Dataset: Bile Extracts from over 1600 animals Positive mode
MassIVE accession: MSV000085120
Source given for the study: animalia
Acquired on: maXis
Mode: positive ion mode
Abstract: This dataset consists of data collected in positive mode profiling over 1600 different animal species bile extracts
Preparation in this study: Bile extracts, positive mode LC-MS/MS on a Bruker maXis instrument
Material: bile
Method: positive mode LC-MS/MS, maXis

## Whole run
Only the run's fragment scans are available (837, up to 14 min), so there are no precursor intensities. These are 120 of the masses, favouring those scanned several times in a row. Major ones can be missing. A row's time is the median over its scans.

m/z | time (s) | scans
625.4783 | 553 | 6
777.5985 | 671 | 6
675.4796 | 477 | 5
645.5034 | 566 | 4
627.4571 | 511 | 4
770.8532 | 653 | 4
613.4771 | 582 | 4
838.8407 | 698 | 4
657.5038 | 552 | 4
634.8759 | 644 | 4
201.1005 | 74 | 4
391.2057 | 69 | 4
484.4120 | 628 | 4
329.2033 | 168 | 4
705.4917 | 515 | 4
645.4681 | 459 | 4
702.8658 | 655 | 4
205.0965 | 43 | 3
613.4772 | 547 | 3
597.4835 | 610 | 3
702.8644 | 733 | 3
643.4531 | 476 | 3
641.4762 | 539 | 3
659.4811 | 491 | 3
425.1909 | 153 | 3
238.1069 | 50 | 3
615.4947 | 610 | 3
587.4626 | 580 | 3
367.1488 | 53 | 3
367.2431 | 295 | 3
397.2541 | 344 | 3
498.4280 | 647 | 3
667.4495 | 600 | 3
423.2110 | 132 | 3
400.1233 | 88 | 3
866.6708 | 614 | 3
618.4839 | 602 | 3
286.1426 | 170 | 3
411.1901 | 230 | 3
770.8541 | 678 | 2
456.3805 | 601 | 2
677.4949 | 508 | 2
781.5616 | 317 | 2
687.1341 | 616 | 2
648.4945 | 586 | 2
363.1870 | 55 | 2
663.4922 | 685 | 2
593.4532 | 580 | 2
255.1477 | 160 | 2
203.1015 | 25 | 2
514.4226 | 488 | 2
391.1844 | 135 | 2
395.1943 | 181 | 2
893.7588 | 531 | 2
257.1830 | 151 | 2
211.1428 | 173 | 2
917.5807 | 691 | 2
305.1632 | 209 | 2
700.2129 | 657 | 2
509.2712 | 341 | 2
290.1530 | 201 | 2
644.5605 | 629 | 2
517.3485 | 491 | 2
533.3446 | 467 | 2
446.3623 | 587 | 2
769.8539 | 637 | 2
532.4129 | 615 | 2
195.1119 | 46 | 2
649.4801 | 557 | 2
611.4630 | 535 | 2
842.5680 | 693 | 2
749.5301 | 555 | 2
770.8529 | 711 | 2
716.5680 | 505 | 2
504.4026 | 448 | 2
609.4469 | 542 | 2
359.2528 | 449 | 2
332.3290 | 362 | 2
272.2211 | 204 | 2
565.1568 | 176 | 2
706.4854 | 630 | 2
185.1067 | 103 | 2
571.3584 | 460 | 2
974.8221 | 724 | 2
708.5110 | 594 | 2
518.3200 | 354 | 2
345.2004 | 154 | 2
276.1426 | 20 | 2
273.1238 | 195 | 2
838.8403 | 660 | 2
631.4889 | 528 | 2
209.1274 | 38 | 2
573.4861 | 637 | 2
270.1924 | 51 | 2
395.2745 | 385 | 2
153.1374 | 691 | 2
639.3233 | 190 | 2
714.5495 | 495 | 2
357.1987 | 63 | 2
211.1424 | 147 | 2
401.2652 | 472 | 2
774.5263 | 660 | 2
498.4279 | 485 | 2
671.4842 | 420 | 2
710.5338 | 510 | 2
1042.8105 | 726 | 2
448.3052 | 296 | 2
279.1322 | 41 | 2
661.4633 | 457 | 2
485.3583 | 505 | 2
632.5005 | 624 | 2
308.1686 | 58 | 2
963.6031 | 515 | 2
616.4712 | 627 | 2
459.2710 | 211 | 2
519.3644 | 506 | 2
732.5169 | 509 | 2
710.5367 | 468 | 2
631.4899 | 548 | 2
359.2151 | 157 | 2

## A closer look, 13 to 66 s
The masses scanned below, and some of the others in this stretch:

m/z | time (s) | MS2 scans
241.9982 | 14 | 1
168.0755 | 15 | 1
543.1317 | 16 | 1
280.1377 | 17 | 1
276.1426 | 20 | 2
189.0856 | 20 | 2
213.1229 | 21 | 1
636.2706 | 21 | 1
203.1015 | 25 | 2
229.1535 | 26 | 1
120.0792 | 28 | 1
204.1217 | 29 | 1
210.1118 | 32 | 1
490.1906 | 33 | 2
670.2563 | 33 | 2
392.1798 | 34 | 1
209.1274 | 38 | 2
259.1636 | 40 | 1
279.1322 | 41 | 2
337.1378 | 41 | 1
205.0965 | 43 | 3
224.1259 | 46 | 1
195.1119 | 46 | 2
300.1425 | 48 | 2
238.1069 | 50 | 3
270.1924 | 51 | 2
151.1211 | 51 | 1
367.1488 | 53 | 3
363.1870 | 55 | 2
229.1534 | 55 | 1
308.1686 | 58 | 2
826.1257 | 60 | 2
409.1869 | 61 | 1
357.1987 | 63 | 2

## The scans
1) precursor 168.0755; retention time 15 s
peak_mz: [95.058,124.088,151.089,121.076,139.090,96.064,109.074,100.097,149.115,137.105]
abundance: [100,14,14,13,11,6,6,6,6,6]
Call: Ion formula C7H10N3O2+; adduct and structure open. A better scan would help confirm this. Much of the strong signal is not assigned to this ion.

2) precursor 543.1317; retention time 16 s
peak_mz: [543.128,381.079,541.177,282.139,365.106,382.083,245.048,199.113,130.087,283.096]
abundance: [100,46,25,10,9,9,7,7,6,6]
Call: Mass differences fit C6H10O5 to 381.079. Low-mass fragments fit 130.087 C6H12NO2+.

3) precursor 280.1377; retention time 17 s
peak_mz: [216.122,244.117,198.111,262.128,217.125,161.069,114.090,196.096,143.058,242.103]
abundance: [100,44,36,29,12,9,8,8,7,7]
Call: C11H22NO7+; most likely C11H21NO7 as [M+H]+. No structure assigned. (p = 0.97).
Candidates for C11H21NO7 [M+H]+, with the chance of each: CC(C)C(NCC(=O)C(O)C(O)C(O)CO)C(=O)O: 22% | N-(1-Deoxy-1-fructosyl)valine, CC(C)C(NCC1(O)OC(CO)C(O)C1O)C(=O)O: 20% | N-(1-deoxy-fructopyranos-1-yl)-valine betaine, CC(C)C(NCC1(O)OCC(O)C(O)C1O)C(=O)O: 19% | CC(C)C(NC(C=O)C(O)C(O)C(O)CO)C(=O)O: 8% | none of these: 31%
Annotated peaks: 114.090 C6H12NO+ (loss of C5H10O6) | 196.096 C10H14NO3+ | 198.111 C10H16NO3+ | 216.122 C10H18NO4+ (loss of CH2O2 + H2O) | 244.117 C11H18NO5+ (loss of 2 H2O) | 262.128 C11H20NO6+ (loss of H2O)

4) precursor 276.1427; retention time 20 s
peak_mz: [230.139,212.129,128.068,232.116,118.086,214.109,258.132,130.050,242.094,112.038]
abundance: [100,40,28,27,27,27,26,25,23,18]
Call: Ion formula C12H22NO6+; adduct and structure open. (p = 0.94).
Annotated peaks: 112.038 C5H6NO2+ (loss of C7H16O4) | 118.086 C5H12NO2+ (loss of C7H10O4) | 130.050 C5H8NO3+ (loss of C7H14O3) | 212.129 C11H18NO3+ (loss of CH2O2 + H2O) | 230.139 C11H20NO4+ (loss of CH2O2) | 232.116 C10H18NO5+ (loss of C2H4O) | 258.132 C12H20NO5+ (loss of H2O)

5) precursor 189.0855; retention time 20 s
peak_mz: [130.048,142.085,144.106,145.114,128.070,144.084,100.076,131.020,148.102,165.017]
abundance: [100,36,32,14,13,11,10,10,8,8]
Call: C7H13N2O4+; most likely C7H12N2O4 as [M+H]+. No structure assigned. (p = 0.90).
Candidates for C7H12N2O4 [M+H]+, with the chance of each: Aceglutamide, CC(=O)NC(CCC(N)=O)C(=O)O: 26% | 2-(1-aminoethenylamino)pentanedioic acid, C=C(N)NC(CCC(=O)O)C(=O)O: 13% | 2-(methyliminomethylamino)pentanedioic acid, CN=CNC(CCC(=O)O)C(=O)O: 4% | none of these: 57%
Annotated peaks: 100.076 C5H10NO+ (loss of C2H3NO3) | 128.070 C6H10NO2+ (loss of CH3NO2) | 130.048 C5H8NO3+ (loss of C2H5NO)

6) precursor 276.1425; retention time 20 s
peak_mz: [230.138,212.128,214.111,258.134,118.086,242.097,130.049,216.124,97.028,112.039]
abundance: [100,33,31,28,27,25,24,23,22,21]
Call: Best ion formula, uncertain: C12H22NO6+. A better scan would help confirm this. (p = 0.72).
Annotated peaks: 97.028 C5H5O2+ (loss of C7H17NO4) | 112.039 C5H6NO2+ (loss of C7H16O4) | 118.086 C5H12NO2+ (loss of C7H10O4) | 130.049 C5H8NO3+ (loss of C7H14O3) | 212.128 C11H18NO3+ (loss of CH2O2 + H2O) | 230.138 C11H20NO4+ (loss of CH2O2) | 258.134 C12H20NO5+ (loss of H2O)

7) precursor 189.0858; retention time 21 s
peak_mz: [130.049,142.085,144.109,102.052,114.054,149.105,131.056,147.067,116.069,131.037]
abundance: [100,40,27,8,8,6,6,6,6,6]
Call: C7H13N2O4+; most likely C7H12N2O4 as [M+H]+. No structure assigned. (p = 0.92). Likely class: Carboxylic acids and derivatives.
Candidates for C7H12N2O4 [M+H]+, with the chance of each: Aceglutamide, CC(=O)NC(CCC(N)=O)C(=O)O: 33% | 2-(methyliminomethylamino)pentanedioic acid, CN=CNC(CCC(=O)O)C(=O)O: 5% | none of these: 62%
Annotated peaks: 114.054 C5H8NO2+ (loss of C2H5NO2) | 116.069 C5H10NO2+ (loss of C2H3NO2) | 130.049 C5H8NO3+ (loss of C2H5NO)

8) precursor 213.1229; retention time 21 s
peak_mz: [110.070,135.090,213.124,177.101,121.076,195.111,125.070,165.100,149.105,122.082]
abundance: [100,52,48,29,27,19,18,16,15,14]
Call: Best ion formula, uncertain: C10H17N2O3+. (p = 0.56).
Annotated peaks: 121.076 C7H9N2+ (loss of C3H8O3) | 122.082 C4H12NO3+ (loss of C6H5N) | 125.070 C6H9N2O+ (loss of C4H8O2) | 135.090 C8H11N2+ (loss of C2H6O3) | 149.105 C9H13N2+ (loss of CH2O2 + H2O) | 165.100 C9H13N2O+ (loss of CH4O2) | 177.101 C10H13N2O+ (loss of 2 H2O) | 195.111 C10H15N2O2+ (loss of H2O) | 213.124 C10H17N2O3+ precursor

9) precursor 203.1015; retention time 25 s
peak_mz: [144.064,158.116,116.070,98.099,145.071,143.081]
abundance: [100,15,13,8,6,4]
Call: Ion formula C8H15N2O4+; adduct and structure open. (p = 0.99).
Annotated peaks: 116.070 C5H10NO2+ (loss of C3H5NO2) | 143.081 C6H11N2O2+ (loss of C2H4O2) | 144.064 C6H10NO3+ (loss of C2H5NO)

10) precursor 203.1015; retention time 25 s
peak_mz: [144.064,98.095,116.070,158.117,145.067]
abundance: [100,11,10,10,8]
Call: Ion formula C8H15N2O4+; adduct and structure open. (p = 0.99).
Annotated peaks: 98.095 C6H12N+ (loss of C2H3NO4) | 116.070 C5H10NO2+ (loss of C3H5NO2) | 144.064 C6H10NO3+ (loss of C2H5NO)

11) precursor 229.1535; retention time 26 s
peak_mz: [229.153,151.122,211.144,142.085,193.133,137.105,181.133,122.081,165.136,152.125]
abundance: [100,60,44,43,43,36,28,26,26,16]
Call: C11H21N2O3+; most likely C11H20N2O3 as [M+H]+. No structure assigned. (p = 0.95).
Annotated peaks: 122.081 C4H12NO3+ (loss of C7H9N) | 137.105 C8H13N2+ (loss of C3H8O3) | 142.085 C7H12NO2+ (loss of C4H9NO) | 151.122 C9H15N2+ (loss of C2H6O3) | 165.136 C10H17N2+ (loss of CH2O2 + H2O) | 181.133 C10H17N2O+ (loss of CH4O2) | 193.133 C11H17N2O+ (loss of 2 H2O) | 211.144 C11H19N2O2+ (loss of H2O) | 229.153 C11H21N2O3+ precursor

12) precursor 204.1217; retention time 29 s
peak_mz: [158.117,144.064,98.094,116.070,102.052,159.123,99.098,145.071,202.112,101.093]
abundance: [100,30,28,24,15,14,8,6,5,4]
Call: Ion formula C9H18NO4+; adduct and structure open. (p = 1.00). Likely class: Carboxylic acids and derivatives.
Annotated peaks: 98.094 C6H12N+ (loss of C3H6O4) | 116.070 C5H10NO2+ (loss of C4H8O2) | 144.064 C6H10NO3+ (loss of C3H8O) | 158.117 C8H16NO2+ (loss of CH2O2)

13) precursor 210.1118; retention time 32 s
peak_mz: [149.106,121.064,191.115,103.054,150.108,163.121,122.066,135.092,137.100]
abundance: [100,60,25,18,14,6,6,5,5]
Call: Best ion formula, uncertain: C11H16NO3+.

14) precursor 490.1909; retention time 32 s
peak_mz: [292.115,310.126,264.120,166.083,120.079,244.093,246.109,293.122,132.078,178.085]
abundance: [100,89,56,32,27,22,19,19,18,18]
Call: C21H32NO12+; most likely C21H31NO12 as [M+H]+. No structure assigned. (p = 0.97). Likely class: Carboxylic acids and derivatives.
Candidates for C21H31NO12 [M+H]+, with the chance of each: O=C(O)C(Cc1ccccc1)NCC1(O)OCC(O)C(OC2OC(CO)C(O)C(O)C2O)C1O: 24% | O=C(O)C(Cc1ccccc1)NCC1(O)OC(CO)C(OC2OC(CO)C(O)C(O)C2O)C1O (in silico): 6% | none of these: 70%
Annotated peaks: 120.079 C8H10N+ | 178.085 C10H12NO2+ | 244.093 C14H14NO3+ | 246.109 C14H16NO3+ | 264.120 C14H18NO4+ | 292.115 C15H18NO5+ (loss of C6H14O7) | 310.126 C15H20NO6+ (loss of C6H12O6)

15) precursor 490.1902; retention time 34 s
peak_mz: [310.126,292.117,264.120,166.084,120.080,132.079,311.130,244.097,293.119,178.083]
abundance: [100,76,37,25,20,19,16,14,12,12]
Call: C21H32NO12+; most likely C21H31NO12 as [M+H]+. No structure assigned. (p = 0.97).
Candidates for C21H31NO12 [M+H]+, with the chance of each: O=C(O)C(Cc1ccccc1)NCC1(O)OCC(O)C(OC2OC(CO)C(O)C(O)C2O)C1O: 24% | O=C(O)C(Cc1ccccc1)NCC1(O)OC(CO)C(OC2OC(CO)C(O)C(O)C2O)C1O (in silico): 6% | none of these: 70%
Annotated peaks: 120.080 C8H10N+ | 132.079 C9H10N+ | 166.084 C9H12NO2+ | 178.083 C10H12NO2+ | 244.097 C14H14NO3+ | 264.120 C14H18NO4+ | 292.117 C15H18NO5+ (loss of C6H14O7) | 310.126 C15H20NO6+ (loss of C6H12O6)

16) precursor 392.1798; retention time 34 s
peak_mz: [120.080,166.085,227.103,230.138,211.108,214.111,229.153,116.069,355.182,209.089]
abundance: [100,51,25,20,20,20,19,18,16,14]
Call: C19H26N3O6+; most likely C19H25N3O6 as [M+H]+. No structure assigned. (p = 0.92).
Candidates for C19H25N3O6 [M+H]+, with the chance of each: Glu-Phe-Pro, NC(CCC(=O)O)C(=O)NC(Cc1ccccc1)C(=O)N1CCCC1C(=O)O: 20% | none of these: 80%
Annotated peaks: 116.069 C5H10NO2+ | 120.080 C8H10N+ | 166.085 C9H12NO2+ | 209.089 C10H13N2O3+ (loss of C9H13NO3) | 211.108 C10H15N2O3+ (loss of C9H11NO3) | 229.153 C11H21N2O3+ (loss of C8H5NO3) | 230.138 C11H20NO4+ (loss of C8H6N2O2)

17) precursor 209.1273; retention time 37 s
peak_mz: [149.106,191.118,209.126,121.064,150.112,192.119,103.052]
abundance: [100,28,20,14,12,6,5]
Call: Ion formula C11H17N2O2+; adduct and structure open. (p = 0.99).
Annotated peaks: 121.064 C8H9O+ (loss of C3H8N2O) | 149.106 C9H13N2+ (loss of C2H4O2) | 191.118 C11H15N2O+ (loss of H2O) | 209.126 C11H17N2O2+ precursor

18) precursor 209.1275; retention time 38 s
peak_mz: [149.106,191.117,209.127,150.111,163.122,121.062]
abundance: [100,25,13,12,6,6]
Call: Ion formula C11H17N2O2+; adduct and structure open. (p = 0.99).
Annotated peaks: 149.106 C9H13N2+ (loss of C2H4O2) | 163.122 C10H15N2+ (loss of CH2O2) | 191.117 C11H15N2O+ (loss of H2O) | 209.127 C11H17N2O2+ precursor

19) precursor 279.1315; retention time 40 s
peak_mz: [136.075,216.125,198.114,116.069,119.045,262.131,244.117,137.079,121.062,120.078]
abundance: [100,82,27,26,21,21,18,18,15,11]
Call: Likely tyrosyl-proline, NC(Cc1ccc(O)cc1)C(=O)N1CCCC1C(=O)O or a close isomer (C14H18N2O4, [M+H]+). A better scan would help confirm this. (p = 0.75).
Annotated peaks: 116.069 C5H10NO2+ (loss of C9H9NO2) | 119.045 C3H7N2O3+ (loss of C11H12O) | 121.062 C8H9O+ (loss of C6H10N2O3) | 136.075 C8H10NO+ (loss of C6H9NO3)

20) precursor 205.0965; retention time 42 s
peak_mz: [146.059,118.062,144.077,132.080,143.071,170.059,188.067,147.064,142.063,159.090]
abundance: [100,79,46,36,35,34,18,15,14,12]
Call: [M+H]+ of C11H12N2O2; best candidate, uncertain: Tryptophan, NC(Cc1c[nH]c2ccccc12)C(=O)O. (p = 0.70).
Candidates for C11H12N2O2 [M+H]+, with the chance of each: Tryptophan, NC(Cc1c[nH]c2ccccc12)C(=O)O: 70% | none of these: 30%
Annotated peaks: 132.080 C9H10N+ (loss of C2H3NO2) | 142.063 C10H8N+ (loss of CH5NO2) | 146.059 C9H8NO+ (loss of C2H5NO) | 159.090 C10H11N2+ (loss of CH2O2) | 170.059 C11H8NO+ (loss of H2O + NH3)

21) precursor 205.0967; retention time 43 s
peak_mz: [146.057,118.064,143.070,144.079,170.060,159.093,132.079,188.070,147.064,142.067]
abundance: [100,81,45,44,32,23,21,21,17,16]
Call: [M+H]+ of C11H12N2O2, probably Tryptophan, NC(Cc1c[nH]c2ccccc12)C(=O)O. (p = 0.70).
Candidates for C11H12N2O2 [M+H]+, with the chance of each: Tryptophan, NC(Cc1c[nH]c2ccccc12)C(=O)O: 70% | none of these: 30%
Annotated peaks: 118.064 C8H8N+ (piece *c1c[nH]c2ccccc12) | 132.079 C9H10N+ (piece *Cc1c[nH]c2ccccc12) | 144.079 C10H10N+ (loss of CH3NO2) | 170.060 C11H8NO+ (loss of H2O + NH3) | 188.070 C11H10NO2+ (loss of NH3)

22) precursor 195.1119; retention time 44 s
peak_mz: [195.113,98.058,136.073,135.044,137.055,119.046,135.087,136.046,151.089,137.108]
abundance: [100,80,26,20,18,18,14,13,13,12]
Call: Best ion formula, uncertain: C10H15N2O2+.

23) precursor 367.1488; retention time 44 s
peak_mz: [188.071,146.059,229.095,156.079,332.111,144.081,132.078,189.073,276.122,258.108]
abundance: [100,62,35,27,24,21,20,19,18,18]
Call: [M+H]+ of C17H22N2O7; best candidate, uncertain: 1-beta-D-Glucopyranosyl-L-tryptophan, NC(Cc1cn(C2OC(CO)C(O)C(O)C2O)c2ccccc12)C(=O)O. (p = 0.67). Likely class: Nucleoside and nucleotide analogues.
Candidates for C17H22N2O7 [M+H]+, with the chance of each: 1-beta-D-Glucopyranosyl-L-tryptophan, NC(Cc1cn(C2OC(CO)C(O)C(O)C2O)c2ccccc12)C(=O)O: 67% | Tryptophan 2-C-mannoside, NC(Cc1c(C2OC(CO)C(O)C(O)C2O)[nH]c2ccccc12)C(=O)O: 9% | none of these: 24%
Annotated peaks: 144.081 C10H10N+ | 146.059 C9H8NO+ | 156.079 C11H10N+ | 188.071 C11H10NO2+ (loss of C6H13NO5) | 229.095 C13H13N2O2+ (loss of C4H10O5) | 276.122 C15H18NO4+ (loss of C2H5NO3) | 332.111 C17H18NO6+ (loss of H2O + NH3)

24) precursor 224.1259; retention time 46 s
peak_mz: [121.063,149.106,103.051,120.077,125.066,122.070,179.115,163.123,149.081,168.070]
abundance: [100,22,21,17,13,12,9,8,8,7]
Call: Candidate ion formulas, none certain: C12H18NO3+, score 0.20.

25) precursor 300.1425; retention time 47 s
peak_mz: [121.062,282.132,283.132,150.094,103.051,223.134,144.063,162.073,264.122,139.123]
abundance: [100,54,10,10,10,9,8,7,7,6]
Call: Best ion formula, uncertain: C14H22NO6+. A better scan would help confirm this. (p = 0.75).
Candidates for C14H21NO6 [M+H]+, with the chance of each: O=CC(NCCc1ccccc1O)C(O)C(O)C(O)CO: 11% | none of these: 89%
Annotated peaks: 121.062 C8H9O+ (loss of C6H13NO5) | 144.063 C6H10NO3+ (loss of C8H12O3) | 162.073 C6H12NO4+ (loss of C8H10O2) | 264.122 C14H18NO4+ (loss of 2 H2O) | 282.132 C14H20NO5+ (loss of H2O)

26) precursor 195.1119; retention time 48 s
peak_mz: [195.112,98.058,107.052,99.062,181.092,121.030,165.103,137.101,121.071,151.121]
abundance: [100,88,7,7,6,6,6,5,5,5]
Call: Ion formula C10H15N2O2+; adduct and structure open. A better scan would help confirm this.

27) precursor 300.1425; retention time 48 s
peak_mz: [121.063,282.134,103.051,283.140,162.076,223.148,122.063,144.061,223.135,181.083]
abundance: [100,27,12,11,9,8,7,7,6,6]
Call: Best ion formula, uncertain: C14H22NO6+. A better scan would help confirm this. (p = 0.75).
Candidates for C14H21NO6 [M+H]+, with the chance of each: O=CC(NCCc1ccccc1O)C(O)C(O)C(O)CO: 10% | none of these: 90%
Annotated peaks: 121.063 C8H9O+ (loss of C6H13NO5) | 162.076 C6H12NO4+ (loss of C8H10O2) | 282.134 C14H20NO5+ (loss of H2O)

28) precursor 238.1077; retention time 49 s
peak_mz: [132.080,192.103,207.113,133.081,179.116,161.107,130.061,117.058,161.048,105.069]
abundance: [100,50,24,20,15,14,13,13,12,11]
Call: C12H16NO4+; most likely C12H15NO4 as [M+H]+. No structure assigned. (p = 0.88).
Annotated peaks: 105.069 C8H9+ (loss of C4H7NO4) | 132.080 C9H10N+ (loss of C3H6O4)

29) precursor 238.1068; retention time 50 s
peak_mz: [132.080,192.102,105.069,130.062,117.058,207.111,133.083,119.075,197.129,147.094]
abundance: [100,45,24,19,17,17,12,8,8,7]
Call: [M+H]+ of C12H15NO4; a weak lead is 2-[(2-methoxyacetyl)amino]-3-phenylpropanoic acid, COCC(=O)NC(Cc1ccccc1)C(=O)O or something close to it. (p = 0.51).
Candidates for C12H15NO4 [M+H]+, with the chance of each: 2-[(2-methoxyacetyl)amino]-3-phenylpropanoic acid, COCC(=O)NC(Cc1ccccc1)C(=O)O: 34% | N-lactoyl-phenylalanine, CC(O)C(=O)NC(Cc1ccccc1)C(=O)O: 5% | none of these: 61%
Annotated peaks: 105.069 C8H9+ (loss of C4H7NO4) | 132.080 C9H10N+ (loss of C3H6O4) | 192.102 C11H14NO2+ (loss of CH2O2)

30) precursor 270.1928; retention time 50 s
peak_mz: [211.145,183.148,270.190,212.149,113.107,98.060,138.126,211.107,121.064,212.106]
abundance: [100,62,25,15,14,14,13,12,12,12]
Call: [M+H]+ of C12H23N5O2; a weak lead is cyclo(L-Leu-Arg), CC(C)CC1NC(=O)C(CCCNC(=N)N)NC1=O or something close to it. A better scan would help confirm this. (p = 0.50).
Candidates for C12H23N5O2 [M+H]+, with the chance of each: cyclo(L-Leu-Arg), CC(C)CC1NC(=O)C(CCCNC(=N)N)NC1=O: 35% | CCC(C)C1NC(=O)C(CCCNC(=N)N)NC1=O (in silico): 5% | none of these: 60%
Annotated peaks: 98.060 C5H8NO+ (loss of C7H16N4O) | 113.107 C6H13N2+ (loss of C6H11N3O2) | 121.064 C8H9O+ (loss of C4H15N5O) | 138.126 C9H16N+ (loss of C3H8N4O2) | 183.148 C10H19N2O+ (loss of C2H5N3O) | 211.145 C11H19N2O2+ (loss of CH5N3) | 270.190 C12H24N5O2+ precursor

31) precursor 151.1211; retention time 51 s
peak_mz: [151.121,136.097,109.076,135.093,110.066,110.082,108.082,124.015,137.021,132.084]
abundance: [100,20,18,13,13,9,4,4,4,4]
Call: C9H15N2+; most likely C9H14N2 as [M+H]+. No structure assigned. (p = 0.70).
Candidates for C9H14N2 [M+H]+, with the chance of each: Diethylmethyl pyrazine, CCc1ncc(C)nc1CC: 47% | none of these: 53%
Annotated peaks: 109.076 C6H9N2+ (loss of C3H6) | 151.121 C9H15N2+ precursor

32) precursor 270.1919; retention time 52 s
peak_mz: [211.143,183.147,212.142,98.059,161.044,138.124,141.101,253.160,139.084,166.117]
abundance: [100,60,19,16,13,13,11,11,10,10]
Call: Best ion formula, uncertain: C12H24N5O2+. (p = 0.58).
Candidates for C12H23N5O2 [M+H]+, with the chance of each: cyclo(L-Leu-Arg), CC(C)CC1NC(=O)C(CCCNC(=N)N)NC1=O: 39% | none of these: 61%
Annotated peaks: 98.059 C5H8NO+ (loss of C7H16N4O) | 141.101 C7H13N2O+ (loss of C5H11N3O) | 183.147 C10H19N2O+ (loss of C2H5N3O) | 211.143 C11H19N2O2+ (loss of CH5N3)

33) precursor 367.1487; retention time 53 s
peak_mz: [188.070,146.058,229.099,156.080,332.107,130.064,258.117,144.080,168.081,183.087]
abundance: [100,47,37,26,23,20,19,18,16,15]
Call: [M+H]+ of C17H22N2O7; best candidate, uncertain: 1-beta-D-Glucopyranosyl-L-tryptophan, NC(Cc1cn(C2OC(CO)C(O)C(O)C2O)c2ccccc12)C(=O)O. (p = 0.70).
Candidates for C17H22N2O7 [M+H]+, with the chance of each: 1-beta-D-Glucopyranosyl-L-tryptophan, NC(Cc1cn(C2OC(CO)C(O)C(O)C2O)c2ccccc12)C(=O)O: 70% | Tryptophan 2-C-mannoside, NC(Cc1c(C2OC(CO)C(O)C(O)C2O)[nH]c2ccccc12)C(=O)O: 9% | none of these: 21%
Annotated peaks: 130.064 C9H8N+ | 144.080 C10H10N+ | 146.058 C9H8NO+ | 156.080 C11H10N+ | 168.081 C12H10N+ (loss of C5H13NO7) | 183.087 C6H15O6+ (loss of C11H8N2O) | 188.070 C11H10NO2+ (loss of C6H13NO5)

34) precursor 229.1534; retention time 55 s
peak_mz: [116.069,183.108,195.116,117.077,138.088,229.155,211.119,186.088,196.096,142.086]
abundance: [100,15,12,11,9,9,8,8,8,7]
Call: C11H21N2O3+; most likely C11H20N2O3 as [M+H]+. No structure assigned. (p = 0.76).
Annotated peaks: 116.069 C5H10NO2+ (loss of C6H11NO) | 142.086 C7H12NO2+ (loss of C4H9NO) | 229.155 C11H21N2O3+ precursor

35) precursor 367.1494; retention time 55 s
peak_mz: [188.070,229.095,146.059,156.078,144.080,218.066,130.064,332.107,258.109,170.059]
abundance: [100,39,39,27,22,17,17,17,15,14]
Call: C17H22N2O7, [M+H]+: 1-beta-D-Glucopyranosyl-L-tryptophan or an isomer (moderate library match). NC(Cc1cn(C2OC(CO)C(O)C(O)C2O)c2ccccc12)C(=O)O.
Annotated peaks: 130.064 C9H8N+ | 144.080 C10H10N+ | 146.059 C9H8NO+ | 170.059 C11H8NO+ (loss of C6H15NO6) | 188.070 C11H10NO2+ (loss of C6H13NO5) | 218.066 C8H12NO6+ (loss of C9H11NO) | 229.095 C13H13N2O2+ (loss of C4H10O5) | 258.109 C15H16NO3+ (loss of C2H7NO4)

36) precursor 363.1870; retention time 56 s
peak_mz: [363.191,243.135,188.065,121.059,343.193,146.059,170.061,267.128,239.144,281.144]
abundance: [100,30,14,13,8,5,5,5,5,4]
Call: No confident match or formula.

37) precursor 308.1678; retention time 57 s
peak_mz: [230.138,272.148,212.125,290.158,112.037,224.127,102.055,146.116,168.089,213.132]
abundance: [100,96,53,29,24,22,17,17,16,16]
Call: C13H26NO7+; most likely C13H25NO7 as [M+H]+. No structure assigned. (p = 0.90).
Annotated peaks: 102.055 C4H8NO2+ | 112.037 C5H6NO2+ | 146.116 C7H16NO2+ (loss of C6H10O5) | 212.125 C11H18NO3+ | 224.127 C12H18NO3+ | 230.138 C11H20NO4+ (loss of C2H6O3) | 272.148 C13H22NO5+ (loss of 2 H2O) | 290.158 C13H24NO6+ (loss of H2O)

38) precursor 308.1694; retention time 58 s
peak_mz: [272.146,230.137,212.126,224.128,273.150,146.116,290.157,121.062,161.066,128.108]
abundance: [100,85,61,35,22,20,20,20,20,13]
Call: C13H26NO7+; most likely C13H25NO7 as [M+H]+. No structure assigned. (p = 0.93).
Annotated peaks: 146.116 C7H16NO2+ (loss of C6H10O5) | 212.126 C11H18NO3+ | 224.128 C12H18NO3+ | 230.137 C11H20NO4+ (loss of C2H6O3) | 272.146 C13H22NO5+ (loss of 2 H2O) | 290.157 C13H24NO6+ (loss of H2O)

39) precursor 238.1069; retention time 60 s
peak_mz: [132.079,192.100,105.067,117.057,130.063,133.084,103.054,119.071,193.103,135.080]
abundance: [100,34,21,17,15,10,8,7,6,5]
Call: [M+H]+ of C12H15NO4; a weak lead is 2-[(2-methoxyacetyl)amino]-3-phenylpropanoic acid, COCC(=O)NC(Cc1ccccc1)C(=O)O or something close to it. (p = 0.51).
Candidates for C12H15NO4 [M+H]+, with the chance of each: 2-[(2-methoxyacetyl)amino]-3-phenylpropanoic acid, COCC(=O)NC(Cc1ccccc1)C(=O)O: 34% | N-lactoyl-phenylalanine, CC(O)C(=O)NC(Cc1ccccc1)C(=O)O: 5% | none of these: 61%
Annotated peaks: 103.054 C8H7+ (loss of C4H9NO4) | 130.063 C9H8N+ (loss of C3H8O4) | 132.079 C9H10N+ (loss of C3H6O4) | 135.080 C9H11O+ (loss of C3H5NO3) | 192.100 C11H14NO2+ (loss of CH2O2)

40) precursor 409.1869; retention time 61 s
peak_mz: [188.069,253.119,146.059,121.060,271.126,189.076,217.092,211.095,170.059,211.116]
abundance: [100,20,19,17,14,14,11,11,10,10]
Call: Best ion formula, uncertain: C22H25N4O4+. (p = 0.55).
Annotated peaks: 121.060 C3H9N2O3+ | 146.059 C9H8NO+ | 170.059 C11H8NO+ | 188.069 C11H10NO2+ | 189.076 C9H9N4O+ | 211.116 C9H15N4O2+ (loss of C13H10O2) | 217.092 C7H13N4O4+ (loss of C15H12)

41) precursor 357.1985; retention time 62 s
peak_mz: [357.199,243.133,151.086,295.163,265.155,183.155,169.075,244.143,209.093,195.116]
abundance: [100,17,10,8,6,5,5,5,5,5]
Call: No confident match or formula.

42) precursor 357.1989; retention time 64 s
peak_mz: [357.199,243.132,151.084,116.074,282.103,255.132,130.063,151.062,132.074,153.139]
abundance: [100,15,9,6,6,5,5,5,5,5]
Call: Low-mass fragments fit 153.139 C9H17N2+.

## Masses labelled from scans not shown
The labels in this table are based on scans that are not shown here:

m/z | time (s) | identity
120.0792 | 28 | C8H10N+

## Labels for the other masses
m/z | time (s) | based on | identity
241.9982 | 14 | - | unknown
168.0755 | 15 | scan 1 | probably C7H10N3O2+ (the spectrum may be mixed)
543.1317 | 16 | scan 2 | unknown
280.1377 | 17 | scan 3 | probably C11H21NO7 [M+H]+
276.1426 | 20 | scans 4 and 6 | C12H22NO6+
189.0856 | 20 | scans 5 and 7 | probably C7H12N2O4 [M+H]+
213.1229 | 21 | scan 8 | tentatively C10H17N2O3+
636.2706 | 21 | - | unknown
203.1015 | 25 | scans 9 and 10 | C8H15N2O4+
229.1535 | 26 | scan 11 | probably C11H20N2O3 [M+H]+
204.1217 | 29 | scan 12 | C9H18NO4+
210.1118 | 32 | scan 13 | tentatively C11H16NO3+
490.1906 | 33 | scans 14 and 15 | probably C21H31NO12 [M+H]+
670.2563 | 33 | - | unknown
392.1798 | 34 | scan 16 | probably C19H25N3O6 [M+H]+
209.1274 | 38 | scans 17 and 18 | C11H17N2O2+
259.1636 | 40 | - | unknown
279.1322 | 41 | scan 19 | likely tyrosyl-proline or an isomer, C14H18N2O4 [M+H]+
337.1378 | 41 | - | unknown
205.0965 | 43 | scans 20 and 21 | likely Tryptophan, C11H12N2O2 [M+H]+
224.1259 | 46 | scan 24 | unknown
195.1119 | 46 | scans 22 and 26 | tentatively C10H15N2O2+
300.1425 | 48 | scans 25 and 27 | tentatively C14H22NO6+
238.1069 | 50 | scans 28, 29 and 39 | tentatively 2-[(2-methoxyacetyl)amino]-3-phenylpropanoic acid or an isomer, C12H15NO4 [M+H]+
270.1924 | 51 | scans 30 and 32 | tentatively cyclo(L-Leu-Arg) or an isomer, C12H23N5O2 [M+H]+
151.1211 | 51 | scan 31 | probably C9H14N2 [M+H]+
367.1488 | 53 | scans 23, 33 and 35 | tentatively 1-beta-D-Glucopyranosyl-L-tryptophan, C17H22N2O7 [M+H]+
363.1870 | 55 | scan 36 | unknown
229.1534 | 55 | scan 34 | probably C11H20N2O3 [M+H]+
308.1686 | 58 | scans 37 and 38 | probably C13H25NO7 [M+H]+
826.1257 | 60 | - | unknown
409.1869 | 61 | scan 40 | tentatively C22H25N4O4+
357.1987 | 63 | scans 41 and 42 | unknown